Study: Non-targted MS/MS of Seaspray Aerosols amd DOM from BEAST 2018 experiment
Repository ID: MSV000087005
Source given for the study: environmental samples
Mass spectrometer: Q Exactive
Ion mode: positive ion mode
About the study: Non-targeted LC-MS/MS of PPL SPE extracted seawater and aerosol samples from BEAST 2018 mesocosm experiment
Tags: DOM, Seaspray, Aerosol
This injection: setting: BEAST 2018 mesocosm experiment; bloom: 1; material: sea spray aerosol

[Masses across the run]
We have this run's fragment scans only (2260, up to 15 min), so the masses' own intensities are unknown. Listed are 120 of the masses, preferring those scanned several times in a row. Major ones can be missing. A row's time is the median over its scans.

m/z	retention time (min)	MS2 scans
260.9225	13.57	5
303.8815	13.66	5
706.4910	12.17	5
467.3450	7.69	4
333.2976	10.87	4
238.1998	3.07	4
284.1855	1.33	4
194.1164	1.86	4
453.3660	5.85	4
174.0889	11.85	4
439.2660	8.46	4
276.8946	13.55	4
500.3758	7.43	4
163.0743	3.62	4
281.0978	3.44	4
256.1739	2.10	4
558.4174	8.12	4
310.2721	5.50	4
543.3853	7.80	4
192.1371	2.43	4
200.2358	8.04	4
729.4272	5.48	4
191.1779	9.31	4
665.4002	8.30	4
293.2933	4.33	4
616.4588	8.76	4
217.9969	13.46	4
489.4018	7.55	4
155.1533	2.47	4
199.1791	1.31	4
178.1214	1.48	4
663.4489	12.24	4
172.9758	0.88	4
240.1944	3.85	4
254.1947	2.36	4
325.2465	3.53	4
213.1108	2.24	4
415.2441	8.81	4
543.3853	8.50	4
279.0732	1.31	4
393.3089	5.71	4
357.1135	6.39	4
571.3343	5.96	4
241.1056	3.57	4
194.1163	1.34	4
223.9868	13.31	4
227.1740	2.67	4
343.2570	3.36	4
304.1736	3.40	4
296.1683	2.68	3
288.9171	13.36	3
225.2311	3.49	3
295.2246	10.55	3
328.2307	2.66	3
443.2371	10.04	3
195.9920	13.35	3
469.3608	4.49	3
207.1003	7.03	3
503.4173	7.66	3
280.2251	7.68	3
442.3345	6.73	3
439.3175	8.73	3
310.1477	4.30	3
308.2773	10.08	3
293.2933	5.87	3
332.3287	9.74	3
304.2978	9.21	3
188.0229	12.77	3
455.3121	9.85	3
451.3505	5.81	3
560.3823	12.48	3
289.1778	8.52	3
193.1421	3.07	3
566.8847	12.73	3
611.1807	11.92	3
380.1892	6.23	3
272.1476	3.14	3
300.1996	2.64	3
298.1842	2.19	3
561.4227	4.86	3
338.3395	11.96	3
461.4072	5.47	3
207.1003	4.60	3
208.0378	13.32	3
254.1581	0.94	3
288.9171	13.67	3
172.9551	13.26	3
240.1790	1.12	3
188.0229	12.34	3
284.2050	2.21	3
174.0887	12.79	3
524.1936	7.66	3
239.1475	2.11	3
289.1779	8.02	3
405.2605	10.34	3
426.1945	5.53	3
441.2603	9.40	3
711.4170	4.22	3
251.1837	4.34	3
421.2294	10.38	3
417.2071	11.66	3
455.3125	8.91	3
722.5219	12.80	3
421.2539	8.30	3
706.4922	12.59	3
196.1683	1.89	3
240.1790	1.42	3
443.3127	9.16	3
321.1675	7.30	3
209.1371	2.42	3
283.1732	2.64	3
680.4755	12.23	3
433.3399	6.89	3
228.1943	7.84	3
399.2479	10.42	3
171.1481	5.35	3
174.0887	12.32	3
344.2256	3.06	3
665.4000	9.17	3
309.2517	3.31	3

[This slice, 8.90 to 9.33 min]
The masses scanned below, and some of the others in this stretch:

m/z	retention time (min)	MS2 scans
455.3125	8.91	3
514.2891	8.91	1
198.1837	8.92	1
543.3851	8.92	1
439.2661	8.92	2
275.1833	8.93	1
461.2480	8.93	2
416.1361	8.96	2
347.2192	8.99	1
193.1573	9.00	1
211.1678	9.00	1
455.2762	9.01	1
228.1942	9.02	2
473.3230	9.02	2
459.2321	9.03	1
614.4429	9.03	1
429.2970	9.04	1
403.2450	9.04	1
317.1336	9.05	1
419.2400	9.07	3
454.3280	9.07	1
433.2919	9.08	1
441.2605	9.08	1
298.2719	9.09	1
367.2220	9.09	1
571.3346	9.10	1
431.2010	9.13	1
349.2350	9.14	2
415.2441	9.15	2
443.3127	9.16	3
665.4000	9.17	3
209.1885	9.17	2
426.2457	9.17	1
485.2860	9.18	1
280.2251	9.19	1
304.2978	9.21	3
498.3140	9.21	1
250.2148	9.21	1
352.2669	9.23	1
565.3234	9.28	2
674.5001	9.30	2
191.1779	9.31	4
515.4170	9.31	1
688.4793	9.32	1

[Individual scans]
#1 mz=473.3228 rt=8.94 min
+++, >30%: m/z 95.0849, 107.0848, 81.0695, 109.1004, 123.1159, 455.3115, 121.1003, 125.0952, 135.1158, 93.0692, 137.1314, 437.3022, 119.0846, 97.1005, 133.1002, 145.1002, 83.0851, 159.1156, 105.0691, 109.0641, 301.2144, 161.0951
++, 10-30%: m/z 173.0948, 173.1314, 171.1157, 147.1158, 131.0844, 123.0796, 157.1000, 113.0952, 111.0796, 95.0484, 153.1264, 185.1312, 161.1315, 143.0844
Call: Composition C29H45O5+; not identified further. Confidence 0.99.
Peak formulas, by exact mass: 455.3115 = C29H43O4+ (loss of H2O); 437.3022 = C29H41O3+ (loss of 2 H2O); 301.2144 = C20H29O2+; 185.1312 = C14H17+; 173.1314 = C13H17+; 173.0948 = C12H13O+; 171.1157 = C13H15+; 161.1315 = C12H17+; 161.0951 = C11H13O+; 159.1156 = C12H15+; 157.1000 = C12H13+; 153.1264 = C10H17O+; 147.1158 = C11H15+; 145.1002 = C11H13+; 143.0844 = C11H11+; 137.1314 = C10H17+; 135.1158 = C10H15+; 133.1002 = C10H13+; 131.0844 = C10H11+; 125.0952 = C8H13O+; 123.1159 = C9H15+; 123.0796 = C8H11O+; 121.1003 = C9H13+; 119.0846 = C9H11+; 113.0952 = C7H13O+; 111.0796 = C7H11O+; 109.1004 = C8H13+; 109.0641 = C7H9O+; 107.0848 = C8H11+; 105.0691 = C8H9+; 97.1005 = C7H13+; 95.0849 = C7H11+; 95.0484 = C6H7O+; 93.0692 = C7H9+; 83.0851 = C6H11+; 81.0695 = C6H9+

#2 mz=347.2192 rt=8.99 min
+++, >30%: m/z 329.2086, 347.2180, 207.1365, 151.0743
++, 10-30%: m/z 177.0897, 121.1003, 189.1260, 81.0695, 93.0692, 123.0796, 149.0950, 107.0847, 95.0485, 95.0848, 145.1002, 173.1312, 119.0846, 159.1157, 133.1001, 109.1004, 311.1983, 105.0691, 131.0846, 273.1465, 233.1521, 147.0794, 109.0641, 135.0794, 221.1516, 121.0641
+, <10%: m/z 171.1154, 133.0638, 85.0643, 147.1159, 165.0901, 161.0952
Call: Composition C21H31O4+; not identified further. Confidence 1.00.
Peak formulas, by exact mass: 347.2180 = precursor; 329.2086 = C21H29O3+ (loss of H2O); 311.1983 = C21H27O2+ (loss of 2 H2O); 273.1465 = C17H21O3+ (loss of C4H10O); 233.1521 = C15H21O2+; 221.1516 = C14H21O2+; 207.1365 = C13H19O2+; 189.1260 = C13H17O+; 177.0897 = C11H13O2+; 173.1312 = C13H17+; 171.1154 = C13H15+; 165.0901 = C10H13O2+; 161.0952 = C11H13O+; 159.1157 = C12H15+; 151.0743 = C9H11O2+; 149.0950 = C10H13O+; 147.1159 = C11H15+; 147.0794 = C10H11O+; 145.1002 = C11H13+; 135.0794 = C9H11O+; 133.1001 = C10H13+; 133.0638 = C9H9O+; 131.0846 = C10H11+; 123.0796 = C8H11O+; 121.1003 = C9H13+; 121.0641 = C8H9O+; 119.0846 = C9H11+; 109.1004 = C8H13+; 109.0641 = C7H9O+; 107.0847 = C8H11+; 105.0691 = C8H9+; 95.0848 = C7H11+; 95.0485 = C6H7O+; 93.0692 = C7H9+; 85.0643 = C5H9O+; 81.0695 = C6H9+

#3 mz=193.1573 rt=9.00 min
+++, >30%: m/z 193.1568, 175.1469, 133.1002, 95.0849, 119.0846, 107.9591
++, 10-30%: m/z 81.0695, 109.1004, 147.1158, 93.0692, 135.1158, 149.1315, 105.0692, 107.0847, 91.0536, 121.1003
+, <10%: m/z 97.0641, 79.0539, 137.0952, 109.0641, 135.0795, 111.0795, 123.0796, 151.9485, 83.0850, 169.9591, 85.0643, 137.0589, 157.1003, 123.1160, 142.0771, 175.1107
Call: Composition C13H21O+; not identified further. May be an in-source fragment. Confidence 1.00.
Peak formulas, by exact mass: 193.1568 = precursor; 175.1469 = C13H19+ (loss of H2O); 149.1315 = C11H17+ (loss of C2H4O); 147.1158 = C11H15+ (loss of C2H6O); 137.0952 = C9H13O+ (loss of C4H8); 135.1158 = C10H15+ (loss of C3H6O); 135.0795 = C9H11O+ (loss of C4H10); 133.1002 = C10H13+ (loss of C3H8O); 123.1160 = C9H15+ (loss of C4H6O); 123.0796 = C8H11O+ (loss of C5H10); 121.1003 = C9H13+ (loss of C4H8O); 119.0846 = C9H11+ (loss of C4H10O); 111.0795 = C7H11O+ (loss of C6H10); 109.1004 = C8H13+ (loss of C5H8O); 109.0641 = C7H9O+ (loss of C6H12); 107.0847 = C8H11+ (loss of C5H10O); 105.0692 = C8H9+ (loss of C5H12O); 97.0641 = C6H9O+ (loss of C7H12); 95.0849 = C7H11+ (loss of C6H10O); 93.0692 = C7H9+; 91.0536 = C7H7+; 85.0643 = C5H9O+; 83.0850 = C6H11+; 81.0695 = C6H9+; 79.0539 = C6H7+

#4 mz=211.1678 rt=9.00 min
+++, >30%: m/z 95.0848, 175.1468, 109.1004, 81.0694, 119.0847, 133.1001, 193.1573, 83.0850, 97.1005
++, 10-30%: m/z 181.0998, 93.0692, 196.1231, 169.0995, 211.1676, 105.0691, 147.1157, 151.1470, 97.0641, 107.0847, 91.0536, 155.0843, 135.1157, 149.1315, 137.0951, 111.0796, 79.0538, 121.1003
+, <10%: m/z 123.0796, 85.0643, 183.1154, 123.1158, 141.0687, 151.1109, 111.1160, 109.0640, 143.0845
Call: Probably FA 13:1;O, C13H24O3, as [M+H-H2O]+. Confidence 0.71.
Peak formulas, by exact mass: 211.1676 = precursor; 193.1573 = C13H21O+ (loss of H2O); 175.1468 = C13H19+ (loss of 2 H2O); 151.1470 = C11H19+ (loss of C2H4O2); 151.1109 = C10H15O+ (loss of C3H8O); 149.1315 = C11H17+ (loss of C2H6O2); 147.1157 = C11H15+; 137.0951 = C9H13O+ (loss of C4H10O); 135.1157 = C10H15+ (loss of C3H8O2); 133.1001 = C10H13+; 123.1158 = C9H15+ (loss of C4H8O2); 123.0796 = C8H11O+ (loss of C5H12O); 121.1003 = C9H13+ (loss of C4H10O2); 111.1160 = C8H15+; 111.0796 = C7H11O+; 109.1004 = C8H13+; 109.0640 = C7H9O+; 107.0847 = C8H11+; 105.0691 = C8H9+; 97.1005 = C7H13+; 97.0641 = C6H9O+; 95.0848 = C7H11+; 93.0692 = C7H9+; 91.0536 = C7H7+; 85.0643 = C5H9O+; 83.0850 = C6H11+; 81.0694 = C6H9+; 79.0538 = C6H7+

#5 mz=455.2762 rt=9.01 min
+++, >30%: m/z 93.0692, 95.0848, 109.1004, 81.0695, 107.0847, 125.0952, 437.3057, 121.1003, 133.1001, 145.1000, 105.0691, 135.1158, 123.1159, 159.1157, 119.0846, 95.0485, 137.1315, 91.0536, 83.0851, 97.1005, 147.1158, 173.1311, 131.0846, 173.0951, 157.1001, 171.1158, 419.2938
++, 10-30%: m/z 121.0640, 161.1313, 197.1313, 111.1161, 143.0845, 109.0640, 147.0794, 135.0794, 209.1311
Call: Composition C28H39O5+; not identified further. Confidence 0.98.
Peak formulas, by exact mass: 209.1311 = C16H17+; 197.1313 = C15H17+; 173.1311 = C13H17+; 173.0951 = C12H13O+; 171.1158 = C13H15+; 161.1313 = C12H17+; 159.1157 = C12H15+; 157.1001 = C12H13+; 147.1158 = C11H15+; 147.0794 = C10H11O+; 145.1000 = C11H13+; 143.0845 = C11H11+; 137.1315 = C10H17+; 135.1158 = C10H15+; 135.0794 = C9H11O+; 133.1001 = C10H13+; 131.0846 = C10H11+; 125.0952 = C8H13O+; 123.1159 = C9H15+; 121.1003 = C9H13+; 121.0640 = C8H9O+; 119.0846 = C9H11+; 111.1161 = C8H15+; 109.1004 = C8H13+; 109.0640 = C7H9O+; 107.0847 = C8H11+; 105.0691 = C8H9+; 97.1005 = C7H13+; 95.0848 = C7H11+; 95.0485 = C6H7O+; 93.0692 = C7H9+; 91.0536 = C7H7+; 83.0851 = C6H11+; 81.0695 = C6H9+

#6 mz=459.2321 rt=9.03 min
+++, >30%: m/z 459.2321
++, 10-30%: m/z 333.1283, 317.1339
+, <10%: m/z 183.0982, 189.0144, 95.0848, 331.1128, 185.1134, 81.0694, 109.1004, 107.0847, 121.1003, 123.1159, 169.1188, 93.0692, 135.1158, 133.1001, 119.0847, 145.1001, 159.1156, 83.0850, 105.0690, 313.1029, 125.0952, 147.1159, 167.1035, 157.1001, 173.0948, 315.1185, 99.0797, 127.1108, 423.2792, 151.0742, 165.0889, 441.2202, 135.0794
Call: C24H36NaO7+; most likely C24H36O7 as [M+Na]+. No structure assigned. Confidence 0.96.
Peak formulas, by exact mass: 459.2321 = precursor; 333.1283 = C16H22NaO6+; 331.1128 = C16H20NaO6+; 317.1339 = C16H22NaO5+; 315.1185 = C16H20NaO5+; 313.1029 = C16H18NaO5+; 189.0144 = C8H6NaO4+; 185.1134 = C8H18NaO3+; 183.0982 = C8H16NaO3+; 173.0948 = C12H13O+; 169.1188 = C8H18NaO2+; 167.1035 = C8H16NaO2+; 165.0889 = C10H13O2+; 159.1156 = C12H15+; 157.1001 = C12H13+; 151.0742 = C9H11O2+; 147.1159 = C11H15+; 145.1001 = C11H13+; 135.1158 = C10H15+; 135.0794 = C9H11O+; 133.1001 = C10H13+; 127.1108 = C8H15O+; 125.0952 = C8H13O+; 123.1159 = C9H15+; 121.1003 = C9H13+; 119.0847 = C9H11+; 109.1004 = C8H13+; 107.0847 = C8H11+; 105.0690 = C8H9+; 99.0797 = C6H11O+; 95.0848 = C7H11+; 93.0692 = C7H9+; 83.0850 = C6H11+; 81.0694 = C6H9+

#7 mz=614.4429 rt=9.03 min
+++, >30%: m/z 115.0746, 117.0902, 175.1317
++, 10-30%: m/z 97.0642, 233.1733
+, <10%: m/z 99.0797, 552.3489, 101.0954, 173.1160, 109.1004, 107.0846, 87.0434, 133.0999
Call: C30H64NO11+; most likely C30H60O11 as [M+NH4]+. No structure assigned. Confidence 0.94. Class: Organooxygen compounds.
Peak formulas, by exact mass: 233.1733 = C12H25O4+; 175.1317 = C9H19O3+; 173.1160 = C9H17O3+; 133.0999 = C10H13+; 117.0902 = C6H13O2+; 115.0746 = C6H11O2+; 109.1004 = C8H13+; 107.0846 = C8H11+; 101.0954 = C6H13O+; 99.0797 = C6H11O+; 97.0642 = C6H9O+; 87.0434 = C4H7O2+
Possible structures for C30H60O11 [M+NH4]+ (probability): CC(O)COC(C)COC(C)COC(C)COC(C)COC(C)COC(C)COC(C)COC(C)COCC1CO1 (in silico) (14%); CC(CO)OCC(C)OCC(C)OCC(C)OCC(C)OCC(C)OCC(C)OCC(C)OCC(C)OCC1CO1 (in silico) (3%); not listed (83%)

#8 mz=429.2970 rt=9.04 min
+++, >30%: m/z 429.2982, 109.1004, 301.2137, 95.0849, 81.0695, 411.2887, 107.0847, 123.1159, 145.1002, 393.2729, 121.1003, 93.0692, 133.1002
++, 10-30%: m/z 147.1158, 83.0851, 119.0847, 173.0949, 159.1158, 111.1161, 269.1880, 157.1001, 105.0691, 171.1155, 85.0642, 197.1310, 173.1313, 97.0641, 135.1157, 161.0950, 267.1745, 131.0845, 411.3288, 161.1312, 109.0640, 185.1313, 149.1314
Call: Composition C27H41O4+; not identified further. Confidence 1.00.
Peak formulas, by exact mass: 429.2982 = precursor; 301.2137 = C20H29O2+; 269.1880 = C19H25O+; 197.1310 = C15H17+; 185.1313 = C14H17+; 173.1313 = C13H17+; 173.0949 = C12H13O+; 171.1155 = C13H15+; 161.1312 = C12H17+; 161.0950 = C11H13O+; 159.1158 = C12H15+; 157.1001 = C12H13+; 149.1314 = C11H17+; 147.1158 = C11H15+; 145.1002 = C11H13+; 135.1157 = C10H15+; 133.1002 = C10H13+; 131.0845 = C10H11+; 123.1159 = C9H15+; 121.1003 = C9H13+; 119.0847 = C9H11+; 111.1161 = C8H15+; 109.1004 = C8H13+; 109.0640 = C7H9O+; 107.0847 = C8H11+; 105.0691 = C8H9+; 97.0641 = C6H9O+; 95.0849 = C7H11+; 93.0692 = C7H9+; 85.0642 = C5H9O+; 83.0851 = C6H11+; 81.0695 = C6H9+

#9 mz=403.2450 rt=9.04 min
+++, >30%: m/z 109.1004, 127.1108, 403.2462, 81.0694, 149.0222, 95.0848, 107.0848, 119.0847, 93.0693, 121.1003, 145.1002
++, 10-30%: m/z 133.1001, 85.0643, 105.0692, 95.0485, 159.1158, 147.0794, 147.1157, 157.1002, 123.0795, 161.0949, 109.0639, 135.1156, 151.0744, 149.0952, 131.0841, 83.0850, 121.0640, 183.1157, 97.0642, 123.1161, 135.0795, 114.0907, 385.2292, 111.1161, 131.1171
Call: C24H35O5+; most likely C24H34O5 as [M+H]+. No structure assigned. Confidence 0.85.
Peak formulas, by exact mass: 403.2462 = precursor; 183.1157 = C14H15+; 161.0949 = C11H13O+; 159.1158 = C12H15+; 157.1002 = C12H13+; 151.0744 = C9H11O2+; 149.0952 = C10H13O+; 149.0222 = C8H5O3+; 147.1157 = C11H15+; 147.0794 = C10H11O+; 145.1002 = C11H13+; 135.1156 = C10H15+; 135.0795 = C9H11O+; 133.1001 = C10H13+; 131.0841 = C10H11+; 127.1108 = C8H15O+; 123.1161 = C9H15+; 123.0795 = C8H11O+; 121.1003 = C9H13+; 121.0640 = C8H9O+; 119.0847 = C9H11+; 111.1161 = C8H15+; 109.1004 = C8H13+; 109.0639 = C7H9O+; 107.0848 = C8H11+; 105.0692 = C8H9+; 97.0642 = C6H9O+; 95.0848 = C7H11+; 95.0485 = C6H7O+; 93.0693 = C7H9+; 85.0643 = C5H9O+; 83.0850 = C6H11+; 81.0694 = C6H9+
Possible structures for C24H34O5 [M+H]+ (probability): Gamabufotalin, CC12CCC(O)CC1CCC1C2C(O)CC2(C)C(c3ccc(=O)oc3)CCC12O (12%); not listed (88%)

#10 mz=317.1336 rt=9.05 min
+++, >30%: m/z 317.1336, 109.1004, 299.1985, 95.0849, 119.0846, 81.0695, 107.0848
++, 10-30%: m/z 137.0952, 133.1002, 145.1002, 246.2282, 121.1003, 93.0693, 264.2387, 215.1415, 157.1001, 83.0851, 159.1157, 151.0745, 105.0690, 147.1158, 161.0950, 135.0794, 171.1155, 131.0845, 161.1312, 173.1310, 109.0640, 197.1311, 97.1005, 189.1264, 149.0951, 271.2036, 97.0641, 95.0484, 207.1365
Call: C16H22NaO5+; most likely C16H22O5 as [M+Na]+. No structure assigned. Confidence 0.92.
Peak formulas, by exact mass: 317.1336 = precursor; 215.1415 = C15H19O+; 207.1365 = C13H19O2+; 197.1311 = C15H17+; 189.1264 = C13H17O+; 173.1310 = C13H17+; 171.1155 = C13H15+; 161.1312 = C12H17+; 161.0950 = C11H13O+; 159.1157 = C12H15+; 157.1001 = C12H13+; 151.0745 = C9H11O2+; 149.0951 = C10H13O+; 147.1158 = C11H15+; 145.1002 = C11H13+; 137.0952 = C9H13O+; 135.0794 = C9H11O+; 133.1002 = C10H13+; 131.0845 = C10H11+; 121.1003 = C9H13+; 119.0846 = C9H11+; 109.1004 = C8H13+; 109.0640 = C7H9O+; 107.0848 = C8H11+; 105.0690 = C8H9+; 97.1005 = C7H13+; 97.0641 = C6H9O+; 95.0849 = C7H11+; 95.0484 = C6H7O+; 93.0693 = C7H9+; 83.0851 = C6H11+; 81.0695 = C6H9+

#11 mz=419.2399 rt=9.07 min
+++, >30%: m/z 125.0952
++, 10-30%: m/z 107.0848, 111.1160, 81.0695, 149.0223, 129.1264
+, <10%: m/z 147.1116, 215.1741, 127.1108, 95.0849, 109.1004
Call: Tentative composition C24H35O6+. Confidence 0.85.
Peak formulas, by exact mass: 149.0223 = C8H5O3+; 129.1264 = C8H17O+; 127.1108 = C8H15O+; 125.0952 = C8H13O+; 111.1160 = C8H15+; 109.1004 = C8H13+; 107.0848 = C8H11+; 95.0849 = C7H11+; 81.0695 = C6H9+

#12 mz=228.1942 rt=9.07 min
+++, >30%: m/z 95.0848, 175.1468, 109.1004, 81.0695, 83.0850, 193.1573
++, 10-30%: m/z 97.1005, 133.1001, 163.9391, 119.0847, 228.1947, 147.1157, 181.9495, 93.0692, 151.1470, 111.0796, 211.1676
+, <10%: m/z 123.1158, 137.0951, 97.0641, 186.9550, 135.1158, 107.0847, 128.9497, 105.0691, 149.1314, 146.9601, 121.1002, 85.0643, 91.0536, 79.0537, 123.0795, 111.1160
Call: Composition C13H26NO2+; not identified further. Confidence 1.00. Class: Fatty Acyls.
Peak formulas, by exact mass: 228.1947 = precursor; 211.1676 = C13H23O2+ (loss of NH3); 193.1573 = C13H21O+ (loss of H2O + NH3); 175.1468 = C13H19+ (loss of 2 H2O + NH3); 151.1470 = C11H19+ (loss of C2H7NO2); 149.1314 = C11H17+; 147.1157 = C11H15+; 135.1158 = C10H15+; 133.1001 = C10H13+; 123.1158 = C9H15+; 123.0795 = C8H11O+; 121.1002 = C9H13+; 119.0847 = C9H11+; 111.1160 = C8H15+; 111.0796 = C7H11O+; 109.1004 = C8H13+; 107.0847 = C8H11+; 105.0691 = C8H9+; 97.1005 = C7H13+; 97.0641 = C6H9O+; 95.0848 = C7H11+; 93.0692 = C7H9+; 91.0536 = C7H7+; 85.0643 = C5H9O+; 83.0850 = C6H11+; 81.0695 = C6H9+; 79.0537 = C6H7+

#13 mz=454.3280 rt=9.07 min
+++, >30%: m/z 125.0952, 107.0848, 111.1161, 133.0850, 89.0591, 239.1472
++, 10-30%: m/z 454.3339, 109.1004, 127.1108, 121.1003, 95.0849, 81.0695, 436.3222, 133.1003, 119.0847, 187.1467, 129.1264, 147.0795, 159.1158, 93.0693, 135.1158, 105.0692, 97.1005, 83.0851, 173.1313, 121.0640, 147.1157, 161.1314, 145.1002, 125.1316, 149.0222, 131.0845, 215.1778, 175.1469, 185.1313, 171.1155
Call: Composition C29H44NO3+; not identified further. Confidence 0.99.
Peak formulas, by exact mass: 215.1778 = C16H23+; 187.1467 = C14H19+; 185.1313 = C14H17+; 175.1469 = C13H19+; 173.1313 = C13H17+; 171.1155 = C13H15+; 161.1314 = C12H17+; 159.1158 = C12H15+; 149.0222 = C8H5O3+; 147.1157 = C11H15+; 147.0795 = C10H11O+; 145.1002 = C11H13+; 135.1158 = C10H15+; 133.1003 = C10H13+; 131.0845 = C10H11+; 129.1264 = C8H17O+; 127.1108 = C8H15O+; 125.1316 = C9H17+; 125.0952 = C8H13O+; 121.1003 = C9H13+; 121.0640 = C8H9O+; 119.0847 = C9H11+; 111.1161 = C8H15+; 109.1004 = C8H13+; 107.0848 = C8H11+; 105.0692 = C8H9+; 97.1005 = C7H13+; 95.0849 = C7H11+; 93.0693 = C7H9+; 83.0851 = C6H11+; 81.0695 = C6H9+

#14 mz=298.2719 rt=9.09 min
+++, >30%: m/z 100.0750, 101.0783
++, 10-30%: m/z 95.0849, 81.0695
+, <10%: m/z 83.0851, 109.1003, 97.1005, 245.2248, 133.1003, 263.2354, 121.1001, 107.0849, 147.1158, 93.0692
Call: Composition C18H36NO2+; not identified further. Confidence 0.99.
Peak formulas, by exact mass: 263.2354 = C18H31O+ (loss of H2O + NH3); 245.2248 = C18H29+ (loss of 2 H2O + NH3); 147.1158 = C11H15+; 133.1003 = C10H13+; 121.1001 = C9H13+; 109.1003 = C8H13+; 107.0849 = C8H11+; 97.1005 = C7H13+; 95.0849 = C7H11+; 93.0692 = C7H9+; 83.0851 = C6H11+; 81.0695 = C6H9+

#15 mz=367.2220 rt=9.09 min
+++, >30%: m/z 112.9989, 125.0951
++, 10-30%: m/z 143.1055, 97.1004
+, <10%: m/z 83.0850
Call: Tentative composition C17H36O6P+. Confidence 0.85.
Peak formulas, by exact mass: 143.1055 = C8H15O2+; 125.0951 = C8H13O+; 112.9989 = CH6O4P+; 97.1004 = C7H13+; 83.0850 = C6H11+

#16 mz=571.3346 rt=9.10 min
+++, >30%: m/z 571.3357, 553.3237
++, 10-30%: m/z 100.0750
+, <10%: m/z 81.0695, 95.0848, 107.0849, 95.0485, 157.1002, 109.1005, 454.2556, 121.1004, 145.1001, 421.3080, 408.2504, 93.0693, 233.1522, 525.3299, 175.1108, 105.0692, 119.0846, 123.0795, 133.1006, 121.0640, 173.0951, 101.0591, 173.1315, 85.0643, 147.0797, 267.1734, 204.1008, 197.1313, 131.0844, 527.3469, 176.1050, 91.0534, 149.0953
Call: Candidate ion formulas, none certain: C32H47N2O7+ 0.88. If C32H47N2O7+: fragment formulas: 553.3237 C32H45N2O6+, 525.3299 C31H45N2O5+, 454.2556 C27H36NO5+, 421.3080 C29H41O2+, 408.2504 C26H34NO3+, 267.1734 C19H23O+, 233.1522 C15H21O2+, 204.1008 C12H14NO2+, 197.1313 C15H17+, 176.1050 C11H14NO+, 175.1108 C12H15O+, 173.1315 C13H17+, 173.0951 C12H13O+, 157.1002 C12H13+, 149.0953 C10H13O+, 147.0797 C10H11O+, 145.1001 C11H13+, 133.1006 C10H13+, 131.0844 C10H11+, 123.0795 C8H11O+, 121.1004 C9H13+, 121.0640 C8H9O+, 119.0846 C9H11+, 109.1005 C8H13+, 107.0849 C8H11+, 105.0692 C8H9+, 101.0591 C5H9O2+, 100.0750 C5H10NO+, 95.0848 C7H11+, 95.0485 C6H7O+, 93.0693 C7H9+, 91.0534 C7H7+, 85.0643 C5H9O+, 81.0695 C6H9+. Losses from the precursor: H2O to 553.3237, CH2O2 to 525.3299.

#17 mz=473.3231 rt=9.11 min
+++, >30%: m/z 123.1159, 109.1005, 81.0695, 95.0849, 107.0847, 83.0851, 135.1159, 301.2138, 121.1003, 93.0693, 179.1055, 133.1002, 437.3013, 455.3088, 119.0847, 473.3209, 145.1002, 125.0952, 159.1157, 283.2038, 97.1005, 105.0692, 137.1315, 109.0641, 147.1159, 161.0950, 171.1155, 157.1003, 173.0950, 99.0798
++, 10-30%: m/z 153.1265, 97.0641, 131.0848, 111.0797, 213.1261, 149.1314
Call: Composition C29H45O5+; not identified further. Confidence 1.00.
Peak formulas, by exact mass: 473.3209 = precursor; 437.3013 = C29H41O3+ (loss of 2 H2O); 301.2138 = C20H29O2+; 283.2038 = C20H27O+; 213.1261 = C15H17O+; 179.1055 = C11H15O2+; 173.0950 = C12H13O+; 171.1155 = C13H15+; 161.0950 = C11H13O+; 159.1157 = C12H15+; 157.1003 = C12H13+; 153.1265 = C10H17O+; 149.1314 = C11H17+; 147.1159 = C11H15+; 145.1002 = C11H13+; 137.1315 = C10H17+; 135.1159 = C10H15+; 133.1002 = C10H13+; 131.0848 = C10H11+; 125.0952 = C8H13O+; 123.1159 = C9H15+; 121.1003 = C9H13+; 119.0847 = C9H11+; 111.0797 = C7H11O+; 109.1005 = C8H13+; 109.0641 = C7H9O+; 107.0847 = C8H11+; 105.0692 = C8H9+; 99.0798 = C6H11O+; 97.1005 = C7H13+; 97.0641 = C6H9O+; 95.0849 = C7H11+; 93.0693 = C7H9+; 83.0851 = C6H11+; 81.0695 = C6H9+

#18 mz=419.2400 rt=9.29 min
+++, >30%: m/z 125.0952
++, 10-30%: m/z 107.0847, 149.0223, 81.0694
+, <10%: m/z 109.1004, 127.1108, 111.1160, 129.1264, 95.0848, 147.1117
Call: Tentative composition C24H35O6+. Confidence 0.85.
Peak formulas, by exact mass: 149.0223 = C8H5O3+; 129.1264 = C8H17O+; 127.1108 = C8H15O+; 125.0952 = C8H13O+; 111.1160 = C8H15+; 109.1004 = C8H13+; 107.0847 = C8H11+; 95.0848 = C7H11+; 81.0694 = C6H9+

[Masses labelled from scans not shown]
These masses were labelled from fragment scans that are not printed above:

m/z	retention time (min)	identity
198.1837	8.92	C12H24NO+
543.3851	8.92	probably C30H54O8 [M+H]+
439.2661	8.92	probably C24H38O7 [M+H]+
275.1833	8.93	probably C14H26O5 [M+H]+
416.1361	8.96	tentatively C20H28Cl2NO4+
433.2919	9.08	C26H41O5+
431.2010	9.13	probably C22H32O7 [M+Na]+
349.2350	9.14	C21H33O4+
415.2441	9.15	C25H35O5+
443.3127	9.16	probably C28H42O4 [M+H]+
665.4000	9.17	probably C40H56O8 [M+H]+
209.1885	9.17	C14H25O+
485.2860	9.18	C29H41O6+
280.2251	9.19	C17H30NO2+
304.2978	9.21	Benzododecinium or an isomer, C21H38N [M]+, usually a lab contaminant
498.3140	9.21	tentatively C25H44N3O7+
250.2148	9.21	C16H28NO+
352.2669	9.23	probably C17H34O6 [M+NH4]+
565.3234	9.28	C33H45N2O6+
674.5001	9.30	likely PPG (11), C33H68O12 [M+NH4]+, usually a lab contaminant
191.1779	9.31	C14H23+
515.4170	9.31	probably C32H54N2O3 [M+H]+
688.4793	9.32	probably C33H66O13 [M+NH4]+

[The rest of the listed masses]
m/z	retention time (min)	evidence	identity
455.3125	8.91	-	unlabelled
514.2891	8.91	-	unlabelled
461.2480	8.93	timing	probably [M+Na]+ of the molecule that gives 439.2661 (C24H38O7)
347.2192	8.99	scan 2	C21H31O4+
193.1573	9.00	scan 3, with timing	probably [M+H-2H2O]+ of the molecule that gives 211.1678 (likely FA 13:1;O)
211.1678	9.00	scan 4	likely FA 13:1;O, C13H24O3 [M+H-H2O]+
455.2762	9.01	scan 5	C28H39O5+
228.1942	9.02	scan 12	C13H26NO2+
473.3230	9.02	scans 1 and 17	C29H45O5+
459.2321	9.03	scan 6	probably C24H36O7 [M+Na]+
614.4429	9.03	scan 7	probably C30H60O11 [M+NH4]+
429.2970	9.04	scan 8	C27H41O4+
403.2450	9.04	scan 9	probably C24H34O5 [M+H]+
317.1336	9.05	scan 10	probably C16H22O5 [M+Na]+
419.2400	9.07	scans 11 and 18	tentatively C24H35O6+
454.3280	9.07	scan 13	C29H44NO3+
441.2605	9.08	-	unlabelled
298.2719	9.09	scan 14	C18H36NO2+
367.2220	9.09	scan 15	tentatively C17H36O6P+
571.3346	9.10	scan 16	unlabelled
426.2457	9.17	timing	probably [M+NH4]+ of the molecule that gives 431.2010 (C22H32O7)

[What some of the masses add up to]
- At 8.92 min, 2 masses probably come from one molecule, C24H38O7: 439.2661 [M+H]+ and 461.2480 [M+Na]+.
- At 9.00 min, 2 masses probably come from one molecule, likely FA 13:1;O (C13H24O3): 211.1678 [M+H-H2O]+ and 193.1573 [M+H-2H2O]+.
- At 9.13 min, 2 masses probably come from one molecule, C22H32O7: 431.2010 [M+Na]+ and 426.2457 [M+NH4]+.